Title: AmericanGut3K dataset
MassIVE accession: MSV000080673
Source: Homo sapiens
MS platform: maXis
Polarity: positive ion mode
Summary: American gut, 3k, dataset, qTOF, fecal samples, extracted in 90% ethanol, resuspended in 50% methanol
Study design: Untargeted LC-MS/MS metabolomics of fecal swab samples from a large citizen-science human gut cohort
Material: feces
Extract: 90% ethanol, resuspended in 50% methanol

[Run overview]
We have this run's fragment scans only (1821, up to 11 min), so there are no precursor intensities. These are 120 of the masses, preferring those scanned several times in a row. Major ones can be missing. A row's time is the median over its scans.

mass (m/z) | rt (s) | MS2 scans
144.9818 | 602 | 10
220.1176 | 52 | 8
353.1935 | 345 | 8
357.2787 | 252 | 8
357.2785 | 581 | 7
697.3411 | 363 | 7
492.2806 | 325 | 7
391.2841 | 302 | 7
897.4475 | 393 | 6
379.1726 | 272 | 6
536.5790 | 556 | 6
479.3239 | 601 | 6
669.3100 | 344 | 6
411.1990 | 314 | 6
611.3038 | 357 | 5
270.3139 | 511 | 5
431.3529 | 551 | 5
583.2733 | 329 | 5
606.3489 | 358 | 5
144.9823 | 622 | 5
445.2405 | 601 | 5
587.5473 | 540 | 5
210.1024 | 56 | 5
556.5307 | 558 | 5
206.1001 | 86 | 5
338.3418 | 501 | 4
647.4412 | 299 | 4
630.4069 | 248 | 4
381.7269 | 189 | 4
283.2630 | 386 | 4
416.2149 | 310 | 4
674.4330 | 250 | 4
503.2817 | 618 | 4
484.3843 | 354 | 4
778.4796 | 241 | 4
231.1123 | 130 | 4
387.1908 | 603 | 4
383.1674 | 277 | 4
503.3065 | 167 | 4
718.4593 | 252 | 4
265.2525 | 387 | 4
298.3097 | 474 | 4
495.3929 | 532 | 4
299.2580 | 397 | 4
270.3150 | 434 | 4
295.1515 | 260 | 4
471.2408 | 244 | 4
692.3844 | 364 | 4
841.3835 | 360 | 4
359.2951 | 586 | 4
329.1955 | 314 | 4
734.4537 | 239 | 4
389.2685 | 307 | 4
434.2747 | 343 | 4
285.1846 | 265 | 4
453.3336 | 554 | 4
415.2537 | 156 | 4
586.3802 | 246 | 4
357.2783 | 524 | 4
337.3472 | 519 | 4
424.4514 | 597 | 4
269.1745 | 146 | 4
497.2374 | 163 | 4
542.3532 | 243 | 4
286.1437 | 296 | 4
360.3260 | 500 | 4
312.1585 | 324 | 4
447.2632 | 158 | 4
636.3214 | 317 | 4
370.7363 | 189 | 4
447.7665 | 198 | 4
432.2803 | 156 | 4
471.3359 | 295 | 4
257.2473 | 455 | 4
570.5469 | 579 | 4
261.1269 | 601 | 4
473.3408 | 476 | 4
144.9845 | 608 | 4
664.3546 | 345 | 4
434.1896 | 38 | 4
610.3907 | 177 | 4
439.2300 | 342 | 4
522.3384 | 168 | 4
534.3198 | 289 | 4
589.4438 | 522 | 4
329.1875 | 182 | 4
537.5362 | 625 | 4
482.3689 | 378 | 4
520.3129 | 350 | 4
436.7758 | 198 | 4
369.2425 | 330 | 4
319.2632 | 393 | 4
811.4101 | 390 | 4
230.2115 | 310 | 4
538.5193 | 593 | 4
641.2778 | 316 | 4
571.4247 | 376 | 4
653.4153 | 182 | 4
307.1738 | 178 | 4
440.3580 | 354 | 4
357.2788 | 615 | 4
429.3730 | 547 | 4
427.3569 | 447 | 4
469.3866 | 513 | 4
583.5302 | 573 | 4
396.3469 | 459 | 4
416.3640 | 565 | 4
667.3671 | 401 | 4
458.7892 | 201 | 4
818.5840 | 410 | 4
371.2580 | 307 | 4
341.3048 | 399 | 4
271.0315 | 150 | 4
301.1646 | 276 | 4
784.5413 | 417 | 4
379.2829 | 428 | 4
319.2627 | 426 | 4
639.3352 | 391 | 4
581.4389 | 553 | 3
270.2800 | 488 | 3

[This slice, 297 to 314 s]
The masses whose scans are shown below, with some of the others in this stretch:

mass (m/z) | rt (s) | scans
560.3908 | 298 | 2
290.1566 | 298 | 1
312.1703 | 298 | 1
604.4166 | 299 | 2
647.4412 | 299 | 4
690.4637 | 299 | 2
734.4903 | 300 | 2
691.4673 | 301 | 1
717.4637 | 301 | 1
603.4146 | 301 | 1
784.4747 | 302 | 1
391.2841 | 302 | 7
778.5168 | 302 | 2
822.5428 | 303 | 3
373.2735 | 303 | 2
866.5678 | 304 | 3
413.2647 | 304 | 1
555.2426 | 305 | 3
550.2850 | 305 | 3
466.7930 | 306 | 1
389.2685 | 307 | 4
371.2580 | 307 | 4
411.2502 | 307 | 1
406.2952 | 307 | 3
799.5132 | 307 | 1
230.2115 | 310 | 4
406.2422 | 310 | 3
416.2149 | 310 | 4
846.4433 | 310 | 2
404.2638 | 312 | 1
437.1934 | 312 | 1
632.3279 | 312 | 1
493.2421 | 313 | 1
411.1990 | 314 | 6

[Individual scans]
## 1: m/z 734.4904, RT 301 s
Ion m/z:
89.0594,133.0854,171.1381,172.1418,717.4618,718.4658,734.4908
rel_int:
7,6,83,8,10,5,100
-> [M+NH4]+ of C34H68O15, probably CCCCCCCC(=O)OCCOCCOCCOCCOCCOCCOCCOCCOCCOCCOCCOCCOCCO. Likely class: Fatty Acyls.
Peak assignments:
- 89.0594: C4H9O2+ (*CCOCCO)
- 171.1381: C10H19O2+ (*CCOC(=O)CCCCCCC)
- 717.4618: C34H69O15+ loss of NH3
- 734.4908: C34H72NO15+ (precursor)
Possible structures for C34H68O15 [M+NH4]+ (probability):
- CCCCCCCC(=O)OCCOCCOCCOCCOCCOCCOCCOCCOCCOCCOCCOCCOCCO 0.74
- CCCCC(CC)C(=O)OCCOCCOCCOCCOCCOCCOCCOCCOCCOCCOCCOCCOCCO 0.04
- other 0.22

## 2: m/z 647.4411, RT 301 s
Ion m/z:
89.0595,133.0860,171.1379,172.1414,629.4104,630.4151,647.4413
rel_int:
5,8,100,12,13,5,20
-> Fragments with one fitting formula: 89.0595 C4H9O2+. No confident formula. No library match.

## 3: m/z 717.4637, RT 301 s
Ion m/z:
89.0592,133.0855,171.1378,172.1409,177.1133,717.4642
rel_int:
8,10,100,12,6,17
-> Comes out with scan 1, and together they fit one molecule, C34H68O15, as [M+NH4]+ there and [M+H]+ here. [M+H]+ of C34H68O15, probably CCCCCCCC(=O)OCCOCCOCCOCCOCCOCCOCCOCCOCCOCCOCCOCCOCCO. Likely class: Fatty Acyls.
Peak assignments:
- 89.0592: C4H9O2+ (*CCOCCO)
- 171.1378: C10H19O2+ (*CCOC(=O)CCCCCCC)
- 717.4642: C34H69O15+ (precursor)
Possible structures for C34H68O15 [M+H]+ (probability):
- CCCCCCCC(=O)OCCOCCOCCOCCOCCOCCOCCOCCOCCOCCOCCOCCOCCO 0.75
- other 0.25

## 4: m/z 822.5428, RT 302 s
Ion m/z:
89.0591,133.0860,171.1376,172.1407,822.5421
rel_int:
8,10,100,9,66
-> [M+NH4]+ of C38H76O17, probably CCCCCCCC(=O)OCCOCCOCCOCCOCCOCCOCCOCCOCCOCCOCCOCCOCCOCCOCCO. Likely class: Fatty Acyls.
Peak assignments:
- 89.0591: C4H9O2+ (*CCOCCO)
- 171.1376: C10H19O2+ (*CCOC(=O)CCCCCCC)
- 822.5421: C38H80NO17+ (precursor)
Possible structures for C38H76O17 [M+NH4]+ (probability):
- CCCCCCCC(=O)OCCOCCOCCOCCOCCOCCOCCOCCOCCOCCOCCOCCOCCOCCOCCO 0.73
- CCCCC(CC)C(=O)OCCOCCOCCOCCOCCOCCOCCOCCOCCOCCOCCOCCOCCOCCOCCO 0.04
- other 0.23

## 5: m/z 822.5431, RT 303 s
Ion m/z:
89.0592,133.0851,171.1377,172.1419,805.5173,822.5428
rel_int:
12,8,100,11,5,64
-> [M+NH4]+ of C38H76O17, probably CCCCCCCC(=O)OCCOCCOCCOCCOCCOCCOCCOCCOCCOCCOCCOCCOCCOCCOCCO. Likely class: Fatty Acyls.
Peak assignments:
- 89.0592: C4H9O2+ (*CCOCCO)
- 171.1377: C10H19O2+ (*CCOC(=O)CCCCCCC)
- 805.5173: C38H77O17+ loss of NH3
- 822.5428: C38H80NO17+ (precursor)
Possible structures for C38H76O17 [M+NH4]+ (probability):
- CCCCCCCC(=O)OCCOCCOCCOCCOCCOCCOCCOCCOCCOCCOCCOCCOCCOCCOCCO 0.73
- CCCCC(CC)C(=O)OCCOCCOCCOCCOCCOCCOCCOCCOCCOCCOCCOCCOCCOCCOCCO 0.04
- other 0.23

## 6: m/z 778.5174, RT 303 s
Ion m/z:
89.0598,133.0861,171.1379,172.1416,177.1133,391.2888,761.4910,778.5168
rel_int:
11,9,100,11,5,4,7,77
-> [M+NH4]+ of C36H72O16, probably CCCCCCCC(=O)OCCOCCOCCOCCOCCOCCOCCOCCOCCOCCOCCOCCOCCOCCO. Likely class: Fatty Acyls.
Peak assignments:
- 89.0598: C4H9O2+ (*CCOCCO)
- 171.1379: C10H19O2+ (*CCOC(=O)CCCCCCC)
- 761.4910: C36H73O16+ loss of NH3
- 778.5168: C36H76NO16+ (precursor)
Possible structures for C36H72O16 [M+NH4]+ (probability):
- CCCCCCCC(=O)OCCOCCOCCOCCOCCOCCOCCOCCOCCOCCOCCOCCOCCOCCO 0.72
- CCCCC(CC)C(=O)OCCOCCOCCOCCOCCOCCOCCOCCOCCOCCOCCOCCOCCOCCO 0.04
- other 0.24

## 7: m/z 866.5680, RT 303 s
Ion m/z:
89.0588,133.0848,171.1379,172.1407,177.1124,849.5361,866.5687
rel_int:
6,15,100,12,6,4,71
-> [M+NH4]+ of C40H80O18, probably CCCCCCCC(=O)OCCOCCOCCOCCOCCOCCOCCOCCOCCOCCOCCOCCOCCOCCOCCOCCO. Likely class: Fatty Acyls.
Peak assignments:
- 89.0588: C4H9O2+ (*CCOCCO)
- 171.1379: C10H19O2+ (*CCOC(=O)CCCCCCC)
- 177.1124: C8H17O4+ (*CCOCCOCCOCCO)
- 849.5361: C40H81O18+ loss of NH3
- 866.5687: C40H84NO18+ (precursor)
Possible structures for C40H80O18 [M+NH4]+ (probability):
- CCCCCCCC(=O)OCCOCCOCCOCCOCCOCCOCCOCCOCCOCCOCCOCCOCCOCCOCCOCCO 0.71
- other 0.29

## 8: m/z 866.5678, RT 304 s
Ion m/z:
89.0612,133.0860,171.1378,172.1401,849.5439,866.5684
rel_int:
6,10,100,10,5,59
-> [M+NH4]+ of C40H80O18, probably CCCCCCCC(=O)OCCOCCOCCOCCOCCOCCOCCOCCOCCOCCOCCOCCOCCOCCOCCOCCO.
Peak assignments:
- 171.1378: C10H19O2+ (*CCOC(=O)CCCCCCC)
- 849.5439: C40H81O18+ loss of NH3
- 866.5684: C40H84NO18+ (precursor)
Possible structures for C40H80O18 [M+NH4]+ (probability):
- CCCCCCCC(=O)OCCOCCOCCOCCOCCOCCOCCOCCOCCOCCOCCOCCOCCOCCOCCOCCO 0.70
- other 0.30

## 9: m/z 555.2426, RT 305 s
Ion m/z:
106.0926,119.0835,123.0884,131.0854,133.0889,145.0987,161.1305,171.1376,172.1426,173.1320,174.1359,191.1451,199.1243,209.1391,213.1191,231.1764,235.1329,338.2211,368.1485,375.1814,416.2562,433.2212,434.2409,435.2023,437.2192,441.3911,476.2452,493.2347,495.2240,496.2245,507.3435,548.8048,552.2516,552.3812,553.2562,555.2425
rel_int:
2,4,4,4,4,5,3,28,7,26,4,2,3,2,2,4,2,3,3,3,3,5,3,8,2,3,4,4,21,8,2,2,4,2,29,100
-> Ion formula probably C25H40NaO12+. This ion alone may not settle the call.
Peak assignments:
- 131.0854: C10H11+
- 171.1376: C10H19O2+
- 173.1320: C13H17+
- 209.1391: C9H21O5+
- 235.1329: C14H19O3+
- 435.2023: C23H31O8+
- 495.2240: C25H35O10+
- 555.2425: C25H40NaO12+ (precursor)

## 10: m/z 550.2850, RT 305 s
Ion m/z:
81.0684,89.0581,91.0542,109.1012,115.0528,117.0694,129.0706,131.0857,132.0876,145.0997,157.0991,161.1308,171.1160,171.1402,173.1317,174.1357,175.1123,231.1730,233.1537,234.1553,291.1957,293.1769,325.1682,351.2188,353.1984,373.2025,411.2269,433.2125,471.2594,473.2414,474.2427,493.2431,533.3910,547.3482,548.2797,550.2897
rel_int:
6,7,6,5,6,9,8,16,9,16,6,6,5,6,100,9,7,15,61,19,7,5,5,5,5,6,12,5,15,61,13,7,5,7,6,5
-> Ion formula probably C25H44NO12+. A better scan would help confirm this.
Peak assignments:
- 91.0542: C7H7+
- 109.1012: C8H13+
- 117.0694: C9H9+
- 129.0706: C10H9+
- 131.0857: C10H11+
- 171.1160: C13H15+
- 173.1317: C13H17+
- 175.1123: C12H15O+
- 231.1730: C16H23O+
- 233.1537: C15H21O2+
- 291.1957: C18H27O3+
- 373.2025: C22H29O5+
- 411.2269: C21H33NO7+•
- 471.2594: C24H39O9+ loss of CH5NO3
- 550.2897: C25H44NO12+ (precursor)

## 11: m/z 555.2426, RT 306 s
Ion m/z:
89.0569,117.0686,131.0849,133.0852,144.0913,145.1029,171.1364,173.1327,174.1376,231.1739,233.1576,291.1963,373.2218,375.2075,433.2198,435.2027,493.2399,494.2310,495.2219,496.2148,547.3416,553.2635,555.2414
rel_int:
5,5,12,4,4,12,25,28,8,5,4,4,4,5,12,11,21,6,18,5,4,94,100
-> Ion formula probably C25H40NaO12+. This ion alone may not settle the call.

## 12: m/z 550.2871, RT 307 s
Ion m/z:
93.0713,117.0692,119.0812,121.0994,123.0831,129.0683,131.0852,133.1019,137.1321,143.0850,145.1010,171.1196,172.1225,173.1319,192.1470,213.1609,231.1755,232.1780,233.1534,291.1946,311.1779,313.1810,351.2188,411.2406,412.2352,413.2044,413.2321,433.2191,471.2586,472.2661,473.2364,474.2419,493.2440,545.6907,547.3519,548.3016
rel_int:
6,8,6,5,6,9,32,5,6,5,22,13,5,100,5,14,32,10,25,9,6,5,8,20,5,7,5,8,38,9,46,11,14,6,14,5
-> Ion formula probably C25H44NO12+. A better scan would help confirm this.
Peak assignments:
- 117.0692: C9H9+
- 131.0852: C10H11+
- 137.1321: C10H17+
- 143.0850: C11H11+
- 145.1010: C11H13+
- 173.1319: C13H17+
- 233.1534: C15H21O2+
- 291.1946: C18H27O3+
- 433.2191: C24H33O7+
- 471.2586: C24H39O9+ loss of CH5NO3
- 473.2364: C23H37O10+ loss of C2H7NO2

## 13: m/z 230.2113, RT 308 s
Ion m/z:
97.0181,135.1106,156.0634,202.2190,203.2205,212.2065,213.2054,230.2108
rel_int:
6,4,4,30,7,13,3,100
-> Composition C13H28NO2+; not identified further. A better scan would help confirm this.

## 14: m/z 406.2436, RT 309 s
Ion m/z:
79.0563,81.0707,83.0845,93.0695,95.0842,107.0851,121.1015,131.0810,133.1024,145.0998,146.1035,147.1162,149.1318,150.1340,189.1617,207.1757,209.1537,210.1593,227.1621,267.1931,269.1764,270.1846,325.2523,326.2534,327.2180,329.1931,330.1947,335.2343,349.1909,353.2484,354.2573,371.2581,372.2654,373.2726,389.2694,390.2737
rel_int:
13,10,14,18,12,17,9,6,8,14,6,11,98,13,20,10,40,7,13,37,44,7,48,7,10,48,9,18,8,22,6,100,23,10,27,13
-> Composition C19H36NO8+; not identified further.

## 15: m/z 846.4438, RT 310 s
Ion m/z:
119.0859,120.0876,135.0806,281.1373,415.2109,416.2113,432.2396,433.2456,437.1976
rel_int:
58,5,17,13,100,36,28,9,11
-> Ion formula probably C48H64NO12+. This ion alone may not settle the call.
Peak assignments:
- 119.0859: C9H11+
- 135.0806: C9H11O+
- 281.1373: C15H21O5+
- 415.2109: C24H31O6+
- 432.2396: C24H34NO6+

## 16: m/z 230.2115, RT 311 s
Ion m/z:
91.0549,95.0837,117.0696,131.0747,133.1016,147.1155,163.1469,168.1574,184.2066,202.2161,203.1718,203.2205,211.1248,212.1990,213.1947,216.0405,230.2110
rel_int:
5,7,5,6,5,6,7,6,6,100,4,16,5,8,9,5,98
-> Likely formula C13H27NO2 ([M+H]+, ion C13H28NO2+). A better scan would help confirm this.
Peak assignments:
- 91.0549: C7H7+
- 163.1469: C12H19+
- 184.2066: C12H26N+ loss of CH2O2
- 202.2161: C12H28NO+ loss of CO
- 230.2110: C13H28NO2+ (precursor)

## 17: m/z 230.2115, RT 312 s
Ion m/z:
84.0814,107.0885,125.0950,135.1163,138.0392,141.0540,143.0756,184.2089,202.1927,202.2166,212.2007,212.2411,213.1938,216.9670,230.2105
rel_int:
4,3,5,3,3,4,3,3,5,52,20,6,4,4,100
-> Likely formula C13H27NO2 ([M+H]+, ion C13H28NO2+).
Peak assignments:
- 84.0814: C5H10N+
- 125.0950: C8H13O+
- 135.1163: C10H15+
- 202.2166: C12H28NO+ loss of CO
- 212.2007: C13H26NO+ loss of H2O
- 230.2105: C13H28NO2+ (precursor)

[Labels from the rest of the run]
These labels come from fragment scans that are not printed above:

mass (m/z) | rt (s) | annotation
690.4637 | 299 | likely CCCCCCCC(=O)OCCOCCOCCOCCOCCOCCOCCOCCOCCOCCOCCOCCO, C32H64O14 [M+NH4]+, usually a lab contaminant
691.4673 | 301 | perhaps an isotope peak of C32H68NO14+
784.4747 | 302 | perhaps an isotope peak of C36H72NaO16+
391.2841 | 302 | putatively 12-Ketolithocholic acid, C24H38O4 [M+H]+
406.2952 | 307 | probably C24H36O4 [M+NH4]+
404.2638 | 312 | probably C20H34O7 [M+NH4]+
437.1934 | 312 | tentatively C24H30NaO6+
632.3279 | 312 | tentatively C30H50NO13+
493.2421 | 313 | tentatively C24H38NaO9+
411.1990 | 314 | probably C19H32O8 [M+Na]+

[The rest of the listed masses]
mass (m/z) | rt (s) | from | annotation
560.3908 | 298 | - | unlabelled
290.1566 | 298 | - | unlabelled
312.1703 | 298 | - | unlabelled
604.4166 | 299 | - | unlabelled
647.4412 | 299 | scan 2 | unlabelled
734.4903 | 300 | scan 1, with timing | probably [M+NH4]+ of the molecule that gives 717.4637 (C34H68O15), usually a lab contaminant
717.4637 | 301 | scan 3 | likely CCCCCCCC(=O)OCCOCCOCCOCCOCCOCCOCCOCCOCCOCCOCCOCCOCCO, C34H68O15 [M+H]+, usually a lab contaminant
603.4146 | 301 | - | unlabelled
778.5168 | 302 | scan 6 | likely CCCCCCCC(=O)OCCOCCOCCOCCOCCOCCOCCOCCOCCOCCOCCOCCOCCOCCO, C36H72O16 [M+NH4]+, usually a lab contaminant
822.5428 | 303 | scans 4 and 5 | likely CCCCCCCC(=O)OCCOCCOCCOCCOCCOCCOCCOCCOCCOCCOCCOCCOCCOCCOCCO, C38H76O17 [M+NH4]+, usually a lab contaminant
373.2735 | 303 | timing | probably [M+H-H2O]+ of the molecule that gives 391.2841 (putatively 12-Ketolithocholic acid)
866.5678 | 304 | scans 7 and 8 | likely CCCCCCCC(=O)OCCOCCOCCOCCOCCOCCOCCOCCOCCOCCOCCOCCOCCOCCOCCOCCO, C40H80O18 [M+NH4]+, usually a lab contaminant
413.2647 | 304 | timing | probably [M+Na]+ of the molecule that gives 391.2841 (putatively 12-Ketolithocholic acid)
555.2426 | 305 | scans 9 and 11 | tentatively C25H40NaO12+
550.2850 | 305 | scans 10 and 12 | tentatively C25H44NO12+
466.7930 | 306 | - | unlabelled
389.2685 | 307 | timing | probably [M+H]+ of the molecule that gives 406.2952 (C24H36O4)
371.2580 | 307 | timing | probably [M+H-H2O]+ of the molecule that gives 406.2952 (C24H36O4)
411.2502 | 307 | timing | probably [M+Na]+ of the molecule that gives 406.2952 (C24H36O4)
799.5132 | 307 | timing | probably [2M+Na]+ of the molecule that gives 406.2952 (C24H36O4)
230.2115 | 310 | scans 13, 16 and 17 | probably C13H27NO2 [M+H]+
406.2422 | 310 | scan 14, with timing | probably [M+NH4]+ of the molecule that gives 411.1990 (C19H32O8)
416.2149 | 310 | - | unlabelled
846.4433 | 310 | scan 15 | tentatively C48H64NO12+

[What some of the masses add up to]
- At 301 s, 2 masses probably come from one molecule, likely CCCCCCCC(=O)OCCOCCOCCOCCOCCOCCOCCOCCOCCOCCOCCOCCOCCO (C34H68O15), usually a lab contaminant: 717.4637 [M+H]+ and 734.4903 [M+NH4]+.
- At 302 s, 3 masses probably come from one molecule, putatively 12-Ketolithocholic acid (C24H38O4): 391.2841 [M+H]+, 413.2647 [M+Na]+ and 373.2735 [M+H-H2O]+.
- At 307 s, 5 masses probably come from one molecule, C24H36O4: 406.2952 [M+NH4]+, 389.2685 [M+H]+, 411.2502 [M+Na]+, 371.2580 [M+H-H2O]+ and 799.5132 [2M+Na]+.
- At 314 s, 2 masses probably come from one molecule, C19H32O8: 411.1990 [M+Na]+ and 406.2422 [M+NH4]+.